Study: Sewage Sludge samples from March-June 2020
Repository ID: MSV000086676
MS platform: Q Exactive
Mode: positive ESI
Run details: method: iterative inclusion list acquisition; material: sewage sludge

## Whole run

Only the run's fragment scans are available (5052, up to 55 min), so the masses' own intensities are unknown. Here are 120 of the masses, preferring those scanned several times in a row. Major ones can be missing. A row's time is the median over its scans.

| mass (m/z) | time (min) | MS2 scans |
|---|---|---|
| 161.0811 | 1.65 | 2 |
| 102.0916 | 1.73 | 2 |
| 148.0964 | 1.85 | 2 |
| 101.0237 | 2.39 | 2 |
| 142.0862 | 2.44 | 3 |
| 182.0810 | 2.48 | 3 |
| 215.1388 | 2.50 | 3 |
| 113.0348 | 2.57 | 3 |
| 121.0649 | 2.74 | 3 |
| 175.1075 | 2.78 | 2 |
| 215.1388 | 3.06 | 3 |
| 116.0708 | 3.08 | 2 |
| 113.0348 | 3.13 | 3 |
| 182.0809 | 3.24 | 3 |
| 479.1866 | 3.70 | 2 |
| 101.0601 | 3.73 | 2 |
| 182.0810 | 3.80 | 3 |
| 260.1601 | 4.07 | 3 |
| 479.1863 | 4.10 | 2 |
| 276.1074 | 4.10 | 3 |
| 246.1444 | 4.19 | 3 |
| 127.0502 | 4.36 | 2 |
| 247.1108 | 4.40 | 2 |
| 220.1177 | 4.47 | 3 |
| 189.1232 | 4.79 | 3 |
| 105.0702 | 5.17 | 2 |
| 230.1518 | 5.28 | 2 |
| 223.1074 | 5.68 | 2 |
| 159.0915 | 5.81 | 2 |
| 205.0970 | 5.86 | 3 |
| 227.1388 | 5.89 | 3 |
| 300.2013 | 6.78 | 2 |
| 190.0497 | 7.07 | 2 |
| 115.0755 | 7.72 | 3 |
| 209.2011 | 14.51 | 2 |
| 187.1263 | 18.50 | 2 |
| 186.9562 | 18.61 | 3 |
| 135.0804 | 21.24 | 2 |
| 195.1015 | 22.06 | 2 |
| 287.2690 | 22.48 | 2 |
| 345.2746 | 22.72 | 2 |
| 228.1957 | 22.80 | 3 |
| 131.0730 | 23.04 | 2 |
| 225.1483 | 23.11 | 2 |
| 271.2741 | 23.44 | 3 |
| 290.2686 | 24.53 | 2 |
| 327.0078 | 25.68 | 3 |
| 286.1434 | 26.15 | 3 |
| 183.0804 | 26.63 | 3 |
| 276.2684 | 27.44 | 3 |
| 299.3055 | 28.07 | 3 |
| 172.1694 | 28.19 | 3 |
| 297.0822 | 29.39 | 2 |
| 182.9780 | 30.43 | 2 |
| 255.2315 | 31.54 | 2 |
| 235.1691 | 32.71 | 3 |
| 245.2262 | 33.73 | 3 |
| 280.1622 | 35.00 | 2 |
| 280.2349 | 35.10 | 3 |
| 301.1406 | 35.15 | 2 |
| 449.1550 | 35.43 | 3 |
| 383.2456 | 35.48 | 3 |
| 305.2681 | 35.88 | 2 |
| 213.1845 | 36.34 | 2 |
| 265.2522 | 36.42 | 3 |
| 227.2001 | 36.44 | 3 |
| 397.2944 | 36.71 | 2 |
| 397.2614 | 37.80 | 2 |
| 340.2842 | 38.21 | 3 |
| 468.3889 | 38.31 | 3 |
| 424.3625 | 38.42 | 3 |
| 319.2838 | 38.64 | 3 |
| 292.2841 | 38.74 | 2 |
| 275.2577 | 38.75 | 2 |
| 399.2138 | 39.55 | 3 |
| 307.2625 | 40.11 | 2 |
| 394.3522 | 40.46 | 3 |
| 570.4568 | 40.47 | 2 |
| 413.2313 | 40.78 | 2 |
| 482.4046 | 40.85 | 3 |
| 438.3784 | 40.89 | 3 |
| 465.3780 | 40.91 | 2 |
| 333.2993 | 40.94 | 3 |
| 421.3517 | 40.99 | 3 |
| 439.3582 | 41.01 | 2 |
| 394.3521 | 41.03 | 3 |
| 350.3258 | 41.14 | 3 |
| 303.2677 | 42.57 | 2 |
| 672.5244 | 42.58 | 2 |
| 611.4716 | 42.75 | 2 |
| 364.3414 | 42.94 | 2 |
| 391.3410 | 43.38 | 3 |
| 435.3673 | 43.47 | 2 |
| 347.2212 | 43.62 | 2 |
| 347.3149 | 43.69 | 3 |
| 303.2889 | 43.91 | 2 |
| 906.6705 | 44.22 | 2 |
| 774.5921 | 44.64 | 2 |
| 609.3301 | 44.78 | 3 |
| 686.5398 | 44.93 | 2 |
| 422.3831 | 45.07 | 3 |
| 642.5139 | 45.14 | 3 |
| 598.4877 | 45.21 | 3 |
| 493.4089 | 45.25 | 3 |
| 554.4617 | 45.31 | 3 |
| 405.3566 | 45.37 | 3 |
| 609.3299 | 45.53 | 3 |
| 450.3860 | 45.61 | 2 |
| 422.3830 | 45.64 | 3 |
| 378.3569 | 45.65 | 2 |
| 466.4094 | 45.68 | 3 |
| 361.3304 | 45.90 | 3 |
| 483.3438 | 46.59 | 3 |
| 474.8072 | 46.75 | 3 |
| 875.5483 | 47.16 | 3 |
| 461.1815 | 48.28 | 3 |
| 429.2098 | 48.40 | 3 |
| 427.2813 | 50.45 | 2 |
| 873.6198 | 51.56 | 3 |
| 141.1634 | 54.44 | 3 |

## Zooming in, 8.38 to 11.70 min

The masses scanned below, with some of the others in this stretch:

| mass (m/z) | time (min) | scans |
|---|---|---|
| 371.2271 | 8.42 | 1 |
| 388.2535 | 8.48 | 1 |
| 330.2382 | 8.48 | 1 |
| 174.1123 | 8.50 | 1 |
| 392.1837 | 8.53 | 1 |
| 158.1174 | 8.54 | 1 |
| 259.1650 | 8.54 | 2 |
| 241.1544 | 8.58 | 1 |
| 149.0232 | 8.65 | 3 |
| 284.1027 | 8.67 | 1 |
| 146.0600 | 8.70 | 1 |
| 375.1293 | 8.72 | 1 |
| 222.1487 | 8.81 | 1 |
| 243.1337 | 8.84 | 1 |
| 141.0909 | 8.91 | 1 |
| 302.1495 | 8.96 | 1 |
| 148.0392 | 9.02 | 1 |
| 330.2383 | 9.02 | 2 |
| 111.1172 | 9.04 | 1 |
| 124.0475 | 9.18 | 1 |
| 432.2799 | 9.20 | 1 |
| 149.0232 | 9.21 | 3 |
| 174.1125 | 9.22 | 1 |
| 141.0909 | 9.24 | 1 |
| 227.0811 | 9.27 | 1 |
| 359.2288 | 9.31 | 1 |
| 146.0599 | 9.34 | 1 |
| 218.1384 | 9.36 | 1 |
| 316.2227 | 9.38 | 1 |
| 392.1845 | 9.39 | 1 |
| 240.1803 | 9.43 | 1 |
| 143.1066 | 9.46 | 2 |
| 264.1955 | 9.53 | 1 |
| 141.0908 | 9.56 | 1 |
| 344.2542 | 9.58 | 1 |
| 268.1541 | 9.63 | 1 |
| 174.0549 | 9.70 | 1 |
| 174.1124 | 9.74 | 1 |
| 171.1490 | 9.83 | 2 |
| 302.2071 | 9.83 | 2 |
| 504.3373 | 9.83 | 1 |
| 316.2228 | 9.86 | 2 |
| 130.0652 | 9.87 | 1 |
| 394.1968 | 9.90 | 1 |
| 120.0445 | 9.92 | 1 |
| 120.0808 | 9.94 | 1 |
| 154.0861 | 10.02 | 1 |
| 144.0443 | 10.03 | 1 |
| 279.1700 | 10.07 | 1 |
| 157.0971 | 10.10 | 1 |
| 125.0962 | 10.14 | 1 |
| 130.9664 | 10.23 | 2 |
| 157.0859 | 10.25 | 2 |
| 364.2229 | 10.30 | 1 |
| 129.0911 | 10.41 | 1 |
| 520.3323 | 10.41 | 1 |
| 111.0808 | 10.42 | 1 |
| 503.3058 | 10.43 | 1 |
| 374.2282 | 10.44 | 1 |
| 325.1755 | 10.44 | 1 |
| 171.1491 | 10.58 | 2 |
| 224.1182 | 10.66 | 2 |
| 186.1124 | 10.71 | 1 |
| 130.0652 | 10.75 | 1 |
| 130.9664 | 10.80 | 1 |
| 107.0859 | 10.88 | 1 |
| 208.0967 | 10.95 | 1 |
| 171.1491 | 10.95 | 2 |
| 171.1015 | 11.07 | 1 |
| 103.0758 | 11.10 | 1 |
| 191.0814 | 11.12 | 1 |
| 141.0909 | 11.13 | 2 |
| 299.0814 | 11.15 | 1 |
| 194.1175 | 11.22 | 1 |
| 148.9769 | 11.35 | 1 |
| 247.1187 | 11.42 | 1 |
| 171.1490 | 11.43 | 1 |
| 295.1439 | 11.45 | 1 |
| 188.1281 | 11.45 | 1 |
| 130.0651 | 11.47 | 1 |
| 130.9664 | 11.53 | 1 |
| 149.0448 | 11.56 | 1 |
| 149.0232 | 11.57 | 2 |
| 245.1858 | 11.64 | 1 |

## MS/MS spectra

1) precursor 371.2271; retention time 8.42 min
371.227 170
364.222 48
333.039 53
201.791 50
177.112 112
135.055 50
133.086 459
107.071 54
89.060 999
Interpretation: C16H34O9, seen as [M+H]+; assigned to Octaethylene glycol, OCCOCCOCCOCCOCCOCCOCCOCCO. Estimated probability 0.91.
Assigned peaks:
  89.060: C4H9O2+
  107.071: C4H11O3+
  133.086: C6H13O3+
  177.112: C8H17O4+
  371.227: C16H35O9+ precursor
Candidates for C16H34O9 [M+H]+, with the chance of each:
  Octaethylene glycol, OCCOCCOCCOCCOCCOCCOCCOCCO: 0.91
  not listed: 0.09

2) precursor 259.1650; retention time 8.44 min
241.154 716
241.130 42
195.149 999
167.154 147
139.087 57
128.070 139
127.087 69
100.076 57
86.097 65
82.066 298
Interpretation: C12H23N2O4+; most likely C12H22N2O4 as [M+H]+. No structure assigned. Estimated probability 0.94.
Assigned peaks:
  82.066: C5H8N+
  86.097: C5H12N+
  100.076: C5H10NO+
  127.087: C6H11N2O+
  128.070: C6H10NO2+
  139.087: C7H11N2O+
  167.154: C10H19N2+
  195.149: C11H19N2O+

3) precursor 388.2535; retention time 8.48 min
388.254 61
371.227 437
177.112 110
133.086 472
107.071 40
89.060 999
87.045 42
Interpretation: Comes out with scan 1, and together they fit one molecule, C16H34O9, as [M+H]+ there and [M+NH4]+ here. C16H34O9, seen as [M+NH4]+; assigned to Octaethylene glycol, OCCOCCOCCOCCOCCOCCOCCOCCO. Estimated probability 0.92.
Assigned peaks:
  87.045: C4H7O2+
  89.060: C4H9O2+
  107.071: C4H11O3+
  133.086: C6H13O3+
  177.112: C8H17O4+
  388.254: C16H38NO9+ precursor
Candidates for C16H34O9 [M+NH4]+, with the chance of each:
  Octaethylene glycol, OCCOCCOCCOCCOCCOCCOCCOCCO: 0.92
  not listed: 0.08

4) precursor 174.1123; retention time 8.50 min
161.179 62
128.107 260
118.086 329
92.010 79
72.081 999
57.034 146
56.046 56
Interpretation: C8H16NO3+; most likely C8H15NO3 as [M+H]+. No structure assigned. Estimated probability 0.98.
Assigned peaks:
  57.034: C3H5O+
  72.081: C4H10N+
  118.086: C5H12NO2+
  128.107: C7H14NO+

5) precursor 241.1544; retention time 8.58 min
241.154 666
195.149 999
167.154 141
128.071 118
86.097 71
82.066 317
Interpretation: Elutes with scan 2, and the two masses fit one molecule, C12H22N2O4, as [M+H]+ there and [M+H-H2O]+ here. The ion is then C12H21N2O3+.
Assigned peaks:
  82.066: C5H8N+
  86.097: C5H12N+
  128.071: C6H10NO2+
  167.154: C10H19N2+
  195.149: C11H19N2O+
  241.154: C12H21N2O3+ precursor
Candidates for C12H20N2O3 [M+H]+, with the chance of each:
  CCC(C)C(NC(=O)C1=NCCCC1)C(=O)O (in silico): 0.13
  CC(C)CC(NC(=O)C1=NCCCC1)C(=O)O (in silico): 0.05
  CCC(C)C(NC(=O)C(C)=C1CNC1)C(=O)O: 0.03
  not listed: 0.79

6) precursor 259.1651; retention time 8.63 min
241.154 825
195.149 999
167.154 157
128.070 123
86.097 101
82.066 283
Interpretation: C12H23N2O4+; most likely C12H22N2O4 as [M+H]+. No structure assigned. Estimated probability 0.94. Class: Carboxylic acids and derivatives.
Assigned peaks:
  82.066: C5H8N+
  86.097: C5H12N+
  128.070: C6H10NO2+
  167.154: C10H19N2+
  195.149: C11H19N2O+

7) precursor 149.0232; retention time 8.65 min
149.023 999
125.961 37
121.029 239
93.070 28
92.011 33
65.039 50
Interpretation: Ion formula C8H5O3+; adduct and structure open. Estimated probability 1.00.
Assigned peaks:
  65.039: C5H5+
  121.029: C7H5O2+
  149.023: C8H5O3+ precursor

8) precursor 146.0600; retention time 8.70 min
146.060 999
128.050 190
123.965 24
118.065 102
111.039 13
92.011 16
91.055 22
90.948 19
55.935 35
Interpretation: Ion formula C9H8NO+; adduct and structure open. Estimated probability 1.00.
Assigned peaks:
  91.055: C7H7+
  118.065: C8H8N+
  128.050: C9H6N+
  146.060: C9H8NO+ precursor

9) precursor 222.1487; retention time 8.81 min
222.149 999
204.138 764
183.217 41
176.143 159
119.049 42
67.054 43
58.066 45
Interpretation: Ion formula C13H20NO2+; adduct and structure open. Estimated probability 0.99.
Assigned peaks:
  58.066: C3H8N+
  67.054: C5H7+
  119.049: C8H7O+
  176.143: C12H18N+
  204.138: C13H18NO+
  222.149: C13H20NO2+ precursor

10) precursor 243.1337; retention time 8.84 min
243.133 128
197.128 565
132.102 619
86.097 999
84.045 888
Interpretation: Ion formula C11H19N2O4+; adduct and structure open. Estimated probability 1.00.
Assigned peaks:
  84.045: C4H6NO+
  86.097: C5H12N+
  132.102: C6H14NO2+
  197.128: C10H17N2O2+
  243.133: C11H19N2O4+ precursor

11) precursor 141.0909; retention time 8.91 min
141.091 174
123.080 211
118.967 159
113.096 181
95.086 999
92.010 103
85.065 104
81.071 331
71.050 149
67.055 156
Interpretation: Ion formula C8H13O2+; adduct and structure open. Possibly formed in the source. Estimated probability 1.00.
Assigned peaks:
  67.055: C5H7+
  71.050: C4H7O+
  81.071: C6H9+
  85.065: C5H9O+
  95.086: C7H11+
  113.096: C7H13O+
  123.080: C8H11O+
  141.091: C8H13O2+ precursor

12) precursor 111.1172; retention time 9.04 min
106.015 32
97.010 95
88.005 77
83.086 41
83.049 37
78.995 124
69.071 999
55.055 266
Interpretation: Ion formula C8H15+; adduct and structure open. Estimated probability 0.99.
Assigned peaks:
  55.055: C4H7+
  69.071: C5H9+
  83.086: C6H11+

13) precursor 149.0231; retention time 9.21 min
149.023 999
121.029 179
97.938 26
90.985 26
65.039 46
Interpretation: Ion formula C8H5O3+; adduct and structure open. Estimated probability 1.00.
Assigned peaks:
  65.039: C5H5+
  121.029: C7H5O2+
  149.023: C8H5O3+ precursor

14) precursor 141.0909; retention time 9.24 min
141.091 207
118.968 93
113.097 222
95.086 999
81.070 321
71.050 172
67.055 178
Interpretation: Ion formula C8H13O2+; adduct and structure open. Estimated probability 1.00.
Assigned peaks:
  67.055: C5H7+
  71.050: C4H7O+
  81.070: C6H9+
  95.086: C7H11+
  113.097: C7H13O+
  141.091: C8H13O2+ precursor
Candidates, with the chance of each:
  5-Oxooctanoic acid, CCCC(=O)CCCC(=O)O as [M+H-H2O]+: 0.09
  4-methyl-5-propyl-3H-furan-2-one, CCCC1=C(C)CC(=O)O1 as [M+H]+: 0.04
  2,2,4,4-Tetramethylcyclobutanedione, CC1(C)C(=O)C(C)(C)C1=O as [M+H]+: 0.04
  not listed: 0.83

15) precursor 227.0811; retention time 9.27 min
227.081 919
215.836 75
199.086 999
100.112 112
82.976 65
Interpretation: C13H11N2O2+; most likely C13H10N2O2 as [M+H]+. No structure assigned. Estimated probability 0.90.
Assigned peaks:
  199.086: C12H11N2O+
  227.081: C13H11N2O2+ precursor

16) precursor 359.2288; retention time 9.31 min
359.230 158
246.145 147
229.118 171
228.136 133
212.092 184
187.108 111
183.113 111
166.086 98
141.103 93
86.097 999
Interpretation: [M+H]+ of C16H30N4O5; a weak lead is Leu-Asn-Ile, CCC(C)C(NC(=O)C(CC(N)=O)NC(=O)C(N)CC(C)C)C(=O)O or something close to it. Estimated probability 0.52.
Assigned peaks:
  86.097: C5H12N+
  141.103: C7H13N2O+
  166.086: C9H12NO2+
  183.113: C9H15N2O2+
  187.108: C8H15N2O3+
  212.092: C10H14NO4+
  228.136: C10H18N3O3+
  229.118: C10H17N2O4+
  246.145: C10H20N3O4+
  359.230: C16H31N4O5+ precursor

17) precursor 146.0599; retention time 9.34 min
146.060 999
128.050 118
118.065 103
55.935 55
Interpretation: Ion formula C9H8NO+; adduct and structure open. Estimated probability 1.00.
Assigned peaks:
  118.065: C8H8N+
  128.050: C9H6N+
  146.060: C9H8NO+ precursor

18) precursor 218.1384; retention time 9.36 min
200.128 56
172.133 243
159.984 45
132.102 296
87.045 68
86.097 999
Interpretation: Ion formula C10H20NO4+; adduct and structure open. Estimated probability 1.00.
Assigned peaks:
  86.097: C5H12N+
  87.045: C4H7O2+
  132.102: C6H14NO2+
  172.133: C9H18NO2+

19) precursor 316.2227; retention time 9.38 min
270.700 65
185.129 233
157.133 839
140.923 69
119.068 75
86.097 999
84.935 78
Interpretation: C15H30N3O4+; most likely C15H29N3O4 as [M+H]+. No structure assigned. Estimated probability 0.97.
Assigned peaks:
  86.097: C5H12N+
  157.133: C8H17N2O+
  185.129: C9H17N2O2+
Candidates for C15H29N3O4 [M+H]+, with the chance of each:
  Ala-Ile-Ile, CCC(C)C(NC(=O)C(NC(=O)C(C)N)C(C)CC)C(=O)O: 0.08
  Ala-Ile-Leu, CCC(C)C(NC(=O)C(C)N)C(=O)NC(CC(C)C)C(=O)O: 0.06
  Ala-Leu-Ile, CCC(C)C(NC(=O)C(CC(C)C)NC(=O)C(C)N)C(=O)O: 0.05
  Ala-Leu-Leu, CC(C)CC(NC(=O)C(CC(C)C)NC(=O)C(C)N)C(=O)O: 0.03
  not listed: 0.78

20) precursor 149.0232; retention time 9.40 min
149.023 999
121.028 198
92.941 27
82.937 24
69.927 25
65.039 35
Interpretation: Ion formula C8H5O3+; adduct and structure open. Estimated probability 0.99.
Assigned peaks:
  65.039: C5H5+
  121.028: C7H5O2+
  149.023: C8H5O3+ precursor

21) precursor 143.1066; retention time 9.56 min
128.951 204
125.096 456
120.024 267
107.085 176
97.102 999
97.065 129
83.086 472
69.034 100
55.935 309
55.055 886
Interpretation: Tentatively gamma-Octanolactone, CCCCC1CCC(=O)O1 (C8H14O2, [M+H]+). Estimated probability 0.50.
Assigned peaks:
  55.055: C4H7+
  69.034: C4H5O+
  83.086: C6H11+
  97.065: C6H9O+
  97.102: C7H13+
  107.085: C8H11+
  125.096: C8H13O+
Candidates for C8H14O2 [M+H]+, with the chance of each:
  gamma-Octanolactone, CCCCC1CCC(=O)O1: 0.50
  CCCC1CCCC(=O)O1: 0.17
  not listed: 0.33

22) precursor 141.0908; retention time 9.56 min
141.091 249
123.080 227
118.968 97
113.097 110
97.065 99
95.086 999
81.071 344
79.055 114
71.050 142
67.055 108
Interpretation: Ion formula C8H13O2+; adduct and structure open. Estimated probability 1.00.
Assigned peaks:
  67.055: C5H7+
  71.050: C4H7O+
  79.055: C6H7+
  81.071: C6H9+
  95.086: C7H11+
  97.065: C6H9O+
  113.097: C7H13O+
  123.080: C8H11O+
  141.091: C8H13O2+ precursor
Candidates, with the chance of each:
  5-Oxooctanoic acid, CCCC(=O)CCCC(=O)O as [M+H-H2O]+: 0.09
  4-methyl-5-propyl-3H-furan-2-one, CCCC1=C(C)CC(=O)O1 as [M+H]+: 0.04
  2,2,4,4-Tetramethylcyclobutanedione, CC1(C)C(=O)C(C)(C)C1=O as [M+H]+: 0.04
  not listed: 0.83

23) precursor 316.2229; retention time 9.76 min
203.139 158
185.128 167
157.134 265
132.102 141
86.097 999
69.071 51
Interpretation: C15H30N3O4+; most likely C15H29N3O4 as [M+H]+. No structure assigned. Estimated probability 1.00.
Assigned peaks:
  69.071: C5H9+
  86.097: C5H12N+
  132.102: C6H14NO2+
  157.134: C8H17N2O+
  203.139: C9H19N2O3+
Candidates for C15H29N3O4 [M+H]+, with the chance of each:
  Leu-Ala-Leu, CC(C)CC(N)C(=O)NC(C)C(=O)NC(CC(C)C)C(=O)O: 0.13
  not listed: 0.87

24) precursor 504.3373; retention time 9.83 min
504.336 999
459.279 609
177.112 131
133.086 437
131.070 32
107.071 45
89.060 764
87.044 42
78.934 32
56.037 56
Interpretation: Low-mass fragments fit 107.071 C4H11O3+, 89.060 C4H9O2+, 87.044 C4H7O2+. Commonly read as 89.060 (polyethylene glycol unit), though other structures fit. No confident formula. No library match.

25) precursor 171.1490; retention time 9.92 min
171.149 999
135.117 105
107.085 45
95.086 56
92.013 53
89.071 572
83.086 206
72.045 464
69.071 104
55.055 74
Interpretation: C9H19N2O+; most likely C9H18N2O as [M+H]+. No structure assigned. Estimated probability 0.91.
Assigned peaks:
  55.055: C4H7+
  69.071: C5H9+
  72.045: C3H6NO+
  83.086: C6H11+
  89.071: C3H9N2O+
  95.086: C7H11+
  107.085: C8H11+
  171.149: C9H19N2O+ precursor
Candidates for C9H18N2O [M+H]+, with the chance of each:
  3-Cyclohexyl-1,1-dimethylurea, CN(C)C(=O)NC1CCCCC1: 0.49
  not listed: 0.51

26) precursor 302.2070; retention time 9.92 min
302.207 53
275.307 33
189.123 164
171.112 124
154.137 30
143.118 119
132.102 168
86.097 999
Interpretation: C14H28N3O4+; most likely C14H27N3O4 as [M+H]+. No structure assigned. Estimated probability 0.97.
Assigned peaks:
  86.097: C5H12N+
  132.102: C6H14NO2+
  143.118: C7H15N2O+
  171.112: C8H15N2O2+
  189.123: C8H17N2O3+
  302.207: C14H28N3O4+ precursor
Candidates for C14H27N3O4 [M+H]+, with the chance of each:
  CC(C)CC(N)C(=O)NCC(=O)NC(CC(C)C)C(=O)O: 0.13
  Leu-Gly-Ile, CCC(C)C(NC(=O)CNC(=O)C(N)CC(C)C)C(=O)O: 0.08
  Ile-Gly-Leu, CCC(C)C(N)C(=O)NCC(=O)NC(CC(C)C)C(=O)O: 0.07
  Ile-Gly-Ile, CCC(C)C(N)C(=O)NCC(=O)NC(C(=O)O)C(C)CC: 0.05
  not listed: 0.67

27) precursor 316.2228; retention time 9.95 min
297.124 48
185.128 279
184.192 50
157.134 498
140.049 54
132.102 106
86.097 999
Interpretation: C15H30N3O4+; most likely C15H29N3O4 as [M+H]+. No structure assigned. Estimated probability 0.98.
Assigned peaks:
  86.097: C5H12N+
  132.102: C6H14NO2+
  140.049: C10H6N+
  157.134: C8H17N2O+
  185.128: C9H17N2O2+
Candidates for C15H29N3O4 [M+H]+, with the chance of each:
  Ala-Ile-Ile, CCC(C)C(NC(=O)C(NC(=O)C(C)N)C(C)CC)C(=O)O: 0.08
  Ala-Ile-Leu, CCC(C)C(NC(=O)C(C)N)C(=O)NC(CC(C)C)C(=O)O: 0.06
  Ala-Leu-Ile, CCC(C)C(NC(=O)C(CC(C)C)NC(=O)C(C)N)C(=O)O: 0.05
  Ala-Leu-Leu, CC(C)CC(NC(=O)C(CC(C)C)NC(=O)C(C)N)C(=O)O: 0.03
  not listed: 0.78

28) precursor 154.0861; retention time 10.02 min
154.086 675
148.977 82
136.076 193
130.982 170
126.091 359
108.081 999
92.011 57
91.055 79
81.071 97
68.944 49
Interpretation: Ion formula C8H12NO2+; adduct and structure open. Estimated probability 1.00.
Assigned peaks:
  81.071: C6H9+
  91.055: C7H7+
  108.081: C7H10N+
  126.091: C7H12NO+
  136.076: C8H10NO+
  154.086: C8H12NO2+ precursor

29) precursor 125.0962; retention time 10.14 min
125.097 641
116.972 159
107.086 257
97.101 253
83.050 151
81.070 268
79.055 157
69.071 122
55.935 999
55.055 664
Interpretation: Ion formula C8H13O+; adduct and structure open. Estimated probability 0.95.
Assigned peaks:
  55.055: C4H7+
  69.071: C5H9+
  79.055: C6H7+
  81.070: C6H9+
  83.050: C5H7O+
  97.101: C7H13+
  107.086: C8H11+
  125.097: C8H13O+ precursor

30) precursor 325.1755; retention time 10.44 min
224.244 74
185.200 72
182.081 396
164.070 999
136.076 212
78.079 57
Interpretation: Tentative composition C16H25N2O5+. The call may need more than this one scan. Estimated probability 0.72.
Assigned peaks:
  136.076: C8H10NO+
  164.070: C9H10NO2+
  182.081: C9H12NO3+

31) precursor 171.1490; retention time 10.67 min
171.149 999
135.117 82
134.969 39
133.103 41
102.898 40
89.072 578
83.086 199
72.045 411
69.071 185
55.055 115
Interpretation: C9H19N2O+; most likely C9H18N2O as [M+H]+. No structure assigned. Estimated probability 0.90.
Assigned peaks:
  55.055: C4H7+
  69.071: C5H9+
  72.045: C3H6NO+
  83.086: C6H11+
  89.072: C3H9N2O+
  171.149: C9H19N2O+ precursor
Candidates for C9H18N2O [M+H]+, with the chance of each:
  3-Cyclohexyl-1,1-dimethylurea, CN(C)C(=O)NC1CCCCC1: 0.49
  not listed: 0.51

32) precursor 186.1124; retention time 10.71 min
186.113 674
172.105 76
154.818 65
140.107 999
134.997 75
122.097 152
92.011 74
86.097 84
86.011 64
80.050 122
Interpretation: C9H16NO3+; most likely C9H15NO3 as [M+H]+. No structure assigned. Estimated probability 0.88.
Assigned peaks:
  80.050: C5H6N+
  86.097: C5H12N+
  122.097: C8H12N+
  140.107: C8H14NO+
  186.113: C9H16NO3+ precursor

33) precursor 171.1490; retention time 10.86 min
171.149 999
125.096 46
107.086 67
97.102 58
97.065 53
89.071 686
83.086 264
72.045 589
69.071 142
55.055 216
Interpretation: C9H19N2O+; most likely C9H18N2O as [M+H]+. No structure assigned. Estimated probability 0.91.
Assigned peaks:
  55.055: C4H7+
  69.071: C5H9+
  72.045: C3H6NO+
  83.086: C6H11+
  89.071: C3H9N2O+
  97.065: C6H9O+
  97.102: C7H13+
  107.086: C8H11+
  125.096: C8H13O+
  171.149: C9H19N2O+ precursor
Candidates for C9H18N2O [M+H]+, with the chance of each:
  3-Cyclohexyl-1,1-dimethylurea, CN(C)C(=O)NC1CCCCC1: 0.49
  not listed: 0.51

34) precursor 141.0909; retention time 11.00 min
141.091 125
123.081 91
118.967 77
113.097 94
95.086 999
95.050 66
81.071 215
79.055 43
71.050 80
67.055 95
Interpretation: Ion formula C8H13O2+; adduct and structure open. Estimated probability 1.00.
Assigned peaks:
  67.055: C5H7+
  71.050: C4H7O+
  79.055: C6H7+
  81.071: C6H9+
  95.050: C6H7O+
  95.086: C7H11+
  113.097: C7H13O+
  123.081: C8H11O+
  141.091: C8H13O2+ precursor

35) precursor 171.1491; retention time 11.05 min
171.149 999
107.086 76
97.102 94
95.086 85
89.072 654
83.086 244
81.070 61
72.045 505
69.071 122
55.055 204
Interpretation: C9H19N2O+; most likely C9H18N2O as [M+H]+. No structure assigned. Estimated probability 0.88.
Assigned peaks:
  55.055: C4H7+
  69.071: C5H9+
  72.045: C3H6NO+
  81.070: C6H9+
  83.086: C6H11+
  89.072: C3H9N2O+
  95.086: C7H11+
  97.102: C7H13+
  107.086: C8H11+
  171.149: C9H19N2O+ precursor
Candidates for C9H18N2O [M+H]+, with the chance of each:
  3-Cyclohexyl-1,1-dimethylurea, CN(C)C(=O)NC1CCCCC1: 0.48
  not listed: 0.52

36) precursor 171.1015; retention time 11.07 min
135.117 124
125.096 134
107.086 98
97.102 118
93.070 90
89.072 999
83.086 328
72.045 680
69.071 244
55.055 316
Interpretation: Ion formula C9H15O3+; adduct and structure open.

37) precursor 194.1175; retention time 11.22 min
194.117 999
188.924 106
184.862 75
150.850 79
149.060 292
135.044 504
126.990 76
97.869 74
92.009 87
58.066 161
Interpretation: Ion formula C11H16NO2+; adduct and structure open. Estimated probability 0.99.
Assigned peaks:
  58.066: C3H8N+
  135.044: C8H7O2+
  149.060: C9H9O2+
  194.117: C11H16NO2+ precursor
Candidates for C11H15NO2 [M+H]+, with the chance of each:
  3,4-Methylenedioxy-N-methylamphetamine (MDMA), CNC(C)Cc1ccc2c(c1)OCO2: 0.39
  1,3-Benzodioxolylbutanamine, CCC(N)Cc1ccc2c(c1)OCO2: 0.07
  Lobivine, CN(C)CCc1ccc2c(c1)OCO2: 0.06
  3,4-Methylenedioxyphentermine, CC(C)(N)Cc1ccc2c(c1)OCO2: 0.04
  not listed: 0.44

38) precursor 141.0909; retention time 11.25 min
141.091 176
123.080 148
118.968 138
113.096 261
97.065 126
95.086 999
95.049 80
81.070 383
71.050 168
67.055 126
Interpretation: Ion formula C8H13O2+; adduct and structure open. Estimated probability 1.00.
Assigned peaks:
  67.055: C5H7+
  71.050: C4H7O+
  81.070: C6H9+
  95.049: C6H7O+
  95.086: C7H11+
  97.065: C6H9O+
  113.096: C7H13O+
  123.080: C8H11O+
  141.091: C8H13O2+ precursor

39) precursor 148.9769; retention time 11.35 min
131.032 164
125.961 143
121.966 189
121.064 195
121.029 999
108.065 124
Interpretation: Losses from the precursor: HCN to 121.966. No confident formula. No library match.

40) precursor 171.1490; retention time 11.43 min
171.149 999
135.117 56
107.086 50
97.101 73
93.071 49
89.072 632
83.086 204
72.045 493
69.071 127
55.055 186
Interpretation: C9H19N2O+; most likely C9H18N2O as [M+H]+. No structure assigned. Estimated probability 0.91.
Assigned peaks:
  55.055: C4H7+
  69.071: C5H9+
  72.045: C3H6NO+
  83.086: C6H11+
  89.072: C3H9N2O+
  93.071: C7H9+
  97.101: C7H13+
  107.086: C8H11+
  171.149: C9H19N2O+ precursor
Candidates for C9H18N2O [M+H]+, with the chance of each:
  3-Cyclohexyl-1,1-dimethylurea, CN(C)C(=O)NC1CCCCC1: 0.49
  not listed: 0.51

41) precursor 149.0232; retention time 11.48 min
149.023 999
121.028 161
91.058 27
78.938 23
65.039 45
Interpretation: Ion formula C8H5O3+; adduct and structure open. Estimated probability 1.00.
Assigned peaks:
  65.039: C5H5+
  121.028: C7H5O2+
  149.023: C8H5O3+ precursor

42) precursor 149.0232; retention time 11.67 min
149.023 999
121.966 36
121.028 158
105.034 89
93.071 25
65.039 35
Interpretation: Ion formula C8H5O3+; adduct and structure open. Estimated probability 0.99.
Assigned peaks:
  65.039: C5H5+
  105.034: C7H5O+
  121.028: C7H5O2+
  149.023: C8H5O3+ precursor

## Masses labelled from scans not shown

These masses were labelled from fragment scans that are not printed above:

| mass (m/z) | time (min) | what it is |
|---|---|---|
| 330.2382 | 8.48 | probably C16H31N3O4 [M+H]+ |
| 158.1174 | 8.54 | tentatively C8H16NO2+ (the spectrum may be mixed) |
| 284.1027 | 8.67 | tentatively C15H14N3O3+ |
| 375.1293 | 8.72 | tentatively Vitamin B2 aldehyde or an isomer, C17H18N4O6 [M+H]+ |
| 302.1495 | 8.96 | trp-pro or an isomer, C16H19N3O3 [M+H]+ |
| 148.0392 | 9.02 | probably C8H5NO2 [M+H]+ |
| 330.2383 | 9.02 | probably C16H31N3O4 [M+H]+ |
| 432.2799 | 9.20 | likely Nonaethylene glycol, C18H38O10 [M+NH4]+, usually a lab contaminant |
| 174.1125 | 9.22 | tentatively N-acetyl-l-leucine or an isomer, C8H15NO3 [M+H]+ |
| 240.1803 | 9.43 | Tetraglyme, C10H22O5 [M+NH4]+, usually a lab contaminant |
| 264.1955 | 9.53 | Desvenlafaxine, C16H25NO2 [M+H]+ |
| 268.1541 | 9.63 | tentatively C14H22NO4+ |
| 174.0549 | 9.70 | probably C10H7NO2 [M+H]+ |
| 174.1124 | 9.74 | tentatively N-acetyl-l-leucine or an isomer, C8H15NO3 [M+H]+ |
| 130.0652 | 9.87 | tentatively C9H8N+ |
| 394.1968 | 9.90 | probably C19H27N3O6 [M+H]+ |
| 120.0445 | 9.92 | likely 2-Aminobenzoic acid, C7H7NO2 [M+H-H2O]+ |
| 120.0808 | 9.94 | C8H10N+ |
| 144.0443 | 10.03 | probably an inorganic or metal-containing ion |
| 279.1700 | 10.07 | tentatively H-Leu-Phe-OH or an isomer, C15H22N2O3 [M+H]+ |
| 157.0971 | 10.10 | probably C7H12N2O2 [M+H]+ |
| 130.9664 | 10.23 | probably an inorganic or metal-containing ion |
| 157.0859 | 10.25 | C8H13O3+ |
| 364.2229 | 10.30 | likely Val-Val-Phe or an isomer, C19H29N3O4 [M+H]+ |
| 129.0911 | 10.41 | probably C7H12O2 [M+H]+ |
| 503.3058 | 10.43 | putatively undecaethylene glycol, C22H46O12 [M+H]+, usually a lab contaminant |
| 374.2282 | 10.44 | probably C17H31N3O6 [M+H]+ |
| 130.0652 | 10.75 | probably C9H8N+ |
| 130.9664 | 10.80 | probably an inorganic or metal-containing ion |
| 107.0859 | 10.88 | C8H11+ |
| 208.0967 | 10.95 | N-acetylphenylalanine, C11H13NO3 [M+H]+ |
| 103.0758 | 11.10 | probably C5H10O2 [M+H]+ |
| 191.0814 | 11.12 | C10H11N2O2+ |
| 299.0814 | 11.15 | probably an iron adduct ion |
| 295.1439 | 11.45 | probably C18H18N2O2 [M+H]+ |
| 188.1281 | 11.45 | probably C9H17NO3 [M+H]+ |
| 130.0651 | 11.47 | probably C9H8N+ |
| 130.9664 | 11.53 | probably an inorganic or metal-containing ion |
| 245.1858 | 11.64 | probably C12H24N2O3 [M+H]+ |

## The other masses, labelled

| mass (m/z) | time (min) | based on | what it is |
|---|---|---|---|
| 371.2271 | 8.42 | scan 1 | Octaethylene glycol, C16H34O9 [M+H]+, usually a lab contaminant |
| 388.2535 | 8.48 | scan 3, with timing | probably [M+NH4]+ of the molecule that gives 371.2271 (Octaethylene glycol), usually a lab contaminant |
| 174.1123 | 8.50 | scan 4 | probably C8H15NO3 [M+H]+ |
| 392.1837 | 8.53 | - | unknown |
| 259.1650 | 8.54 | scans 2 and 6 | probably C12H22N2O4 [M+H]+ |
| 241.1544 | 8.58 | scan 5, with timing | probably [M+H-H2O]+ of the molecule that gives 259.1650 (C12H22N2O4) |
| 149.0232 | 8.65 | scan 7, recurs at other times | C8H5O3+ (perhaps background, or a peak's tail) |
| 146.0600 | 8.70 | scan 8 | C9H8NO+ |
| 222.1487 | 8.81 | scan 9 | C13H20NO2+ |
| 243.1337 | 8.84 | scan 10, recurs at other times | C11H19N2O4+ (perhaps background, or a peak's tail) |
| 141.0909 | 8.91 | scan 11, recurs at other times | C8H13O2+ (perhaps background, or a peak's tail) |
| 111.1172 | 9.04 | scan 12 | C8H15+ |
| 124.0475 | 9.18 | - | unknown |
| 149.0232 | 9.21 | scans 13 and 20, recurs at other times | C8H5O3+ (perhaps background, or a peak's tail) |
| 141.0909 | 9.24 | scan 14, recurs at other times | C8H13O2+ (perhaps background, or a peak's tail) |
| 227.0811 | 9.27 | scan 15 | probably C13H10N2O2 [M+H]+ |
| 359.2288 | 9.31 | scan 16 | tentatively Leu-Asn-Ile or an isomer, C16H30N4O5 [M+H]+ |
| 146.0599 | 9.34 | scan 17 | C9H8NO+ |
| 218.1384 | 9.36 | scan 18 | C10H20NO4+ |
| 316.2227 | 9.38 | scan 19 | probably C15H29N3O4 [M+H]+ |
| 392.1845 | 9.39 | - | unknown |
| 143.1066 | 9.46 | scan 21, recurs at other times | tentatively gamma-Octanolactone, C8H14O2 [M+H]+ (perhaps background, or a peak's tail) |
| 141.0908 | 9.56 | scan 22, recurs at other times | C8H13O2+ (perhaps background, or a peak's tail) |
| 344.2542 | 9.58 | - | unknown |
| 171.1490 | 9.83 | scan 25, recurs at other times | probably C9H18N2O [M+H]+ (perhaps background, or a peak's tail) |
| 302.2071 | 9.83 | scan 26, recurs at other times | probably C14H27N3O4 [M+H]+ (perhaps background, or a peak's tail) |
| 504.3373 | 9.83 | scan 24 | unknown |
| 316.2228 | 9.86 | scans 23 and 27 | probably C15H29N3O4 [M+H]+ |
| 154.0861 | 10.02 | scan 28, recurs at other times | C8H12NO2+ (perhaps background, or a peak's tail) |
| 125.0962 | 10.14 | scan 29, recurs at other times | C8H13O+ (perhaps background, or a peak's tail) |
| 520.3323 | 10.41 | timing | probably [M+NH4]+ of the molecule that gives 503.3058 (putatively undecaethylene glycol), usually a lab contaminant |
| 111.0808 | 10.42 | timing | probably [M+H-H2O]+ of the molecule that gives 129.0911 (C7H12O2) |
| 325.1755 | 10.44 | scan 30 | tentatively C16H25N2O5+ |
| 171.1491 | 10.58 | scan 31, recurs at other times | probably C9H18N2O [M+H]+ (perhaps background, or a peak's tail) |
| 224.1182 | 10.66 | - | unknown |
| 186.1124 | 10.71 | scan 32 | probably C9H15NO3 [M+H]+ |
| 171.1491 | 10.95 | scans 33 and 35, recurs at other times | probably C9H18N2O [M+H]+ (perhaps background, or a peak's tail) |
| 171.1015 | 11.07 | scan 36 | probably C9H15O3+ |
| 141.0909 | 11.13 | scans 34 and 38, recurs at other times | C8H13O2+ (perhaps background, or a peak's tail) |
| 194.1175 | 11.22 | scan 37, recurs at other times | C11H16NO2+ (perhaps background, or a peak's tail) |
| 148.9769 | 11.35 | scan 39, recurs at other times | unknown (perhaps background, or a peak's tail) |
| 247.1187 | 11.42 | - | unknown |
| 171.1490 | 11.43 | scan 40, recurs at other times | probably C9H18N2O [M+H]+ (perhaps background, or a peak's tail) |
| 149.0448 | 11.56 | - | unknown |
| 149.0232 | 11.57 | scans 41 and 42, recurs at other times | C8H5O3+ (perhaps background, or a peak's tail) |

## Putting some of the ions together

- At 8.42 min, 2 masses probably come from one molecule, Octaethylene glycol (C16H34O9), usually a lab contaminant: 371.2271 [M+H]+ and 388.2535 [M+NH4]+.
- At 8.54 min, 2 masses probably come from one molecule, C12H22N2O4: 259.1650 [M+H]+ and 241.1544 [M+H-H2O]+.
- At 10.41 min, 2 masses probably come from one molecule, C7H12O2: 129.0911 [M+H]+ and 111.0808 [M+H-H2O]+.
- At 10.43 min, 2 masses probably come from one molecule, putatively undecaethylene glycol (C22H46O12), usually a lab contaminant: 503.3058 [M+H]+ and 520.3323 [M+NH4]+.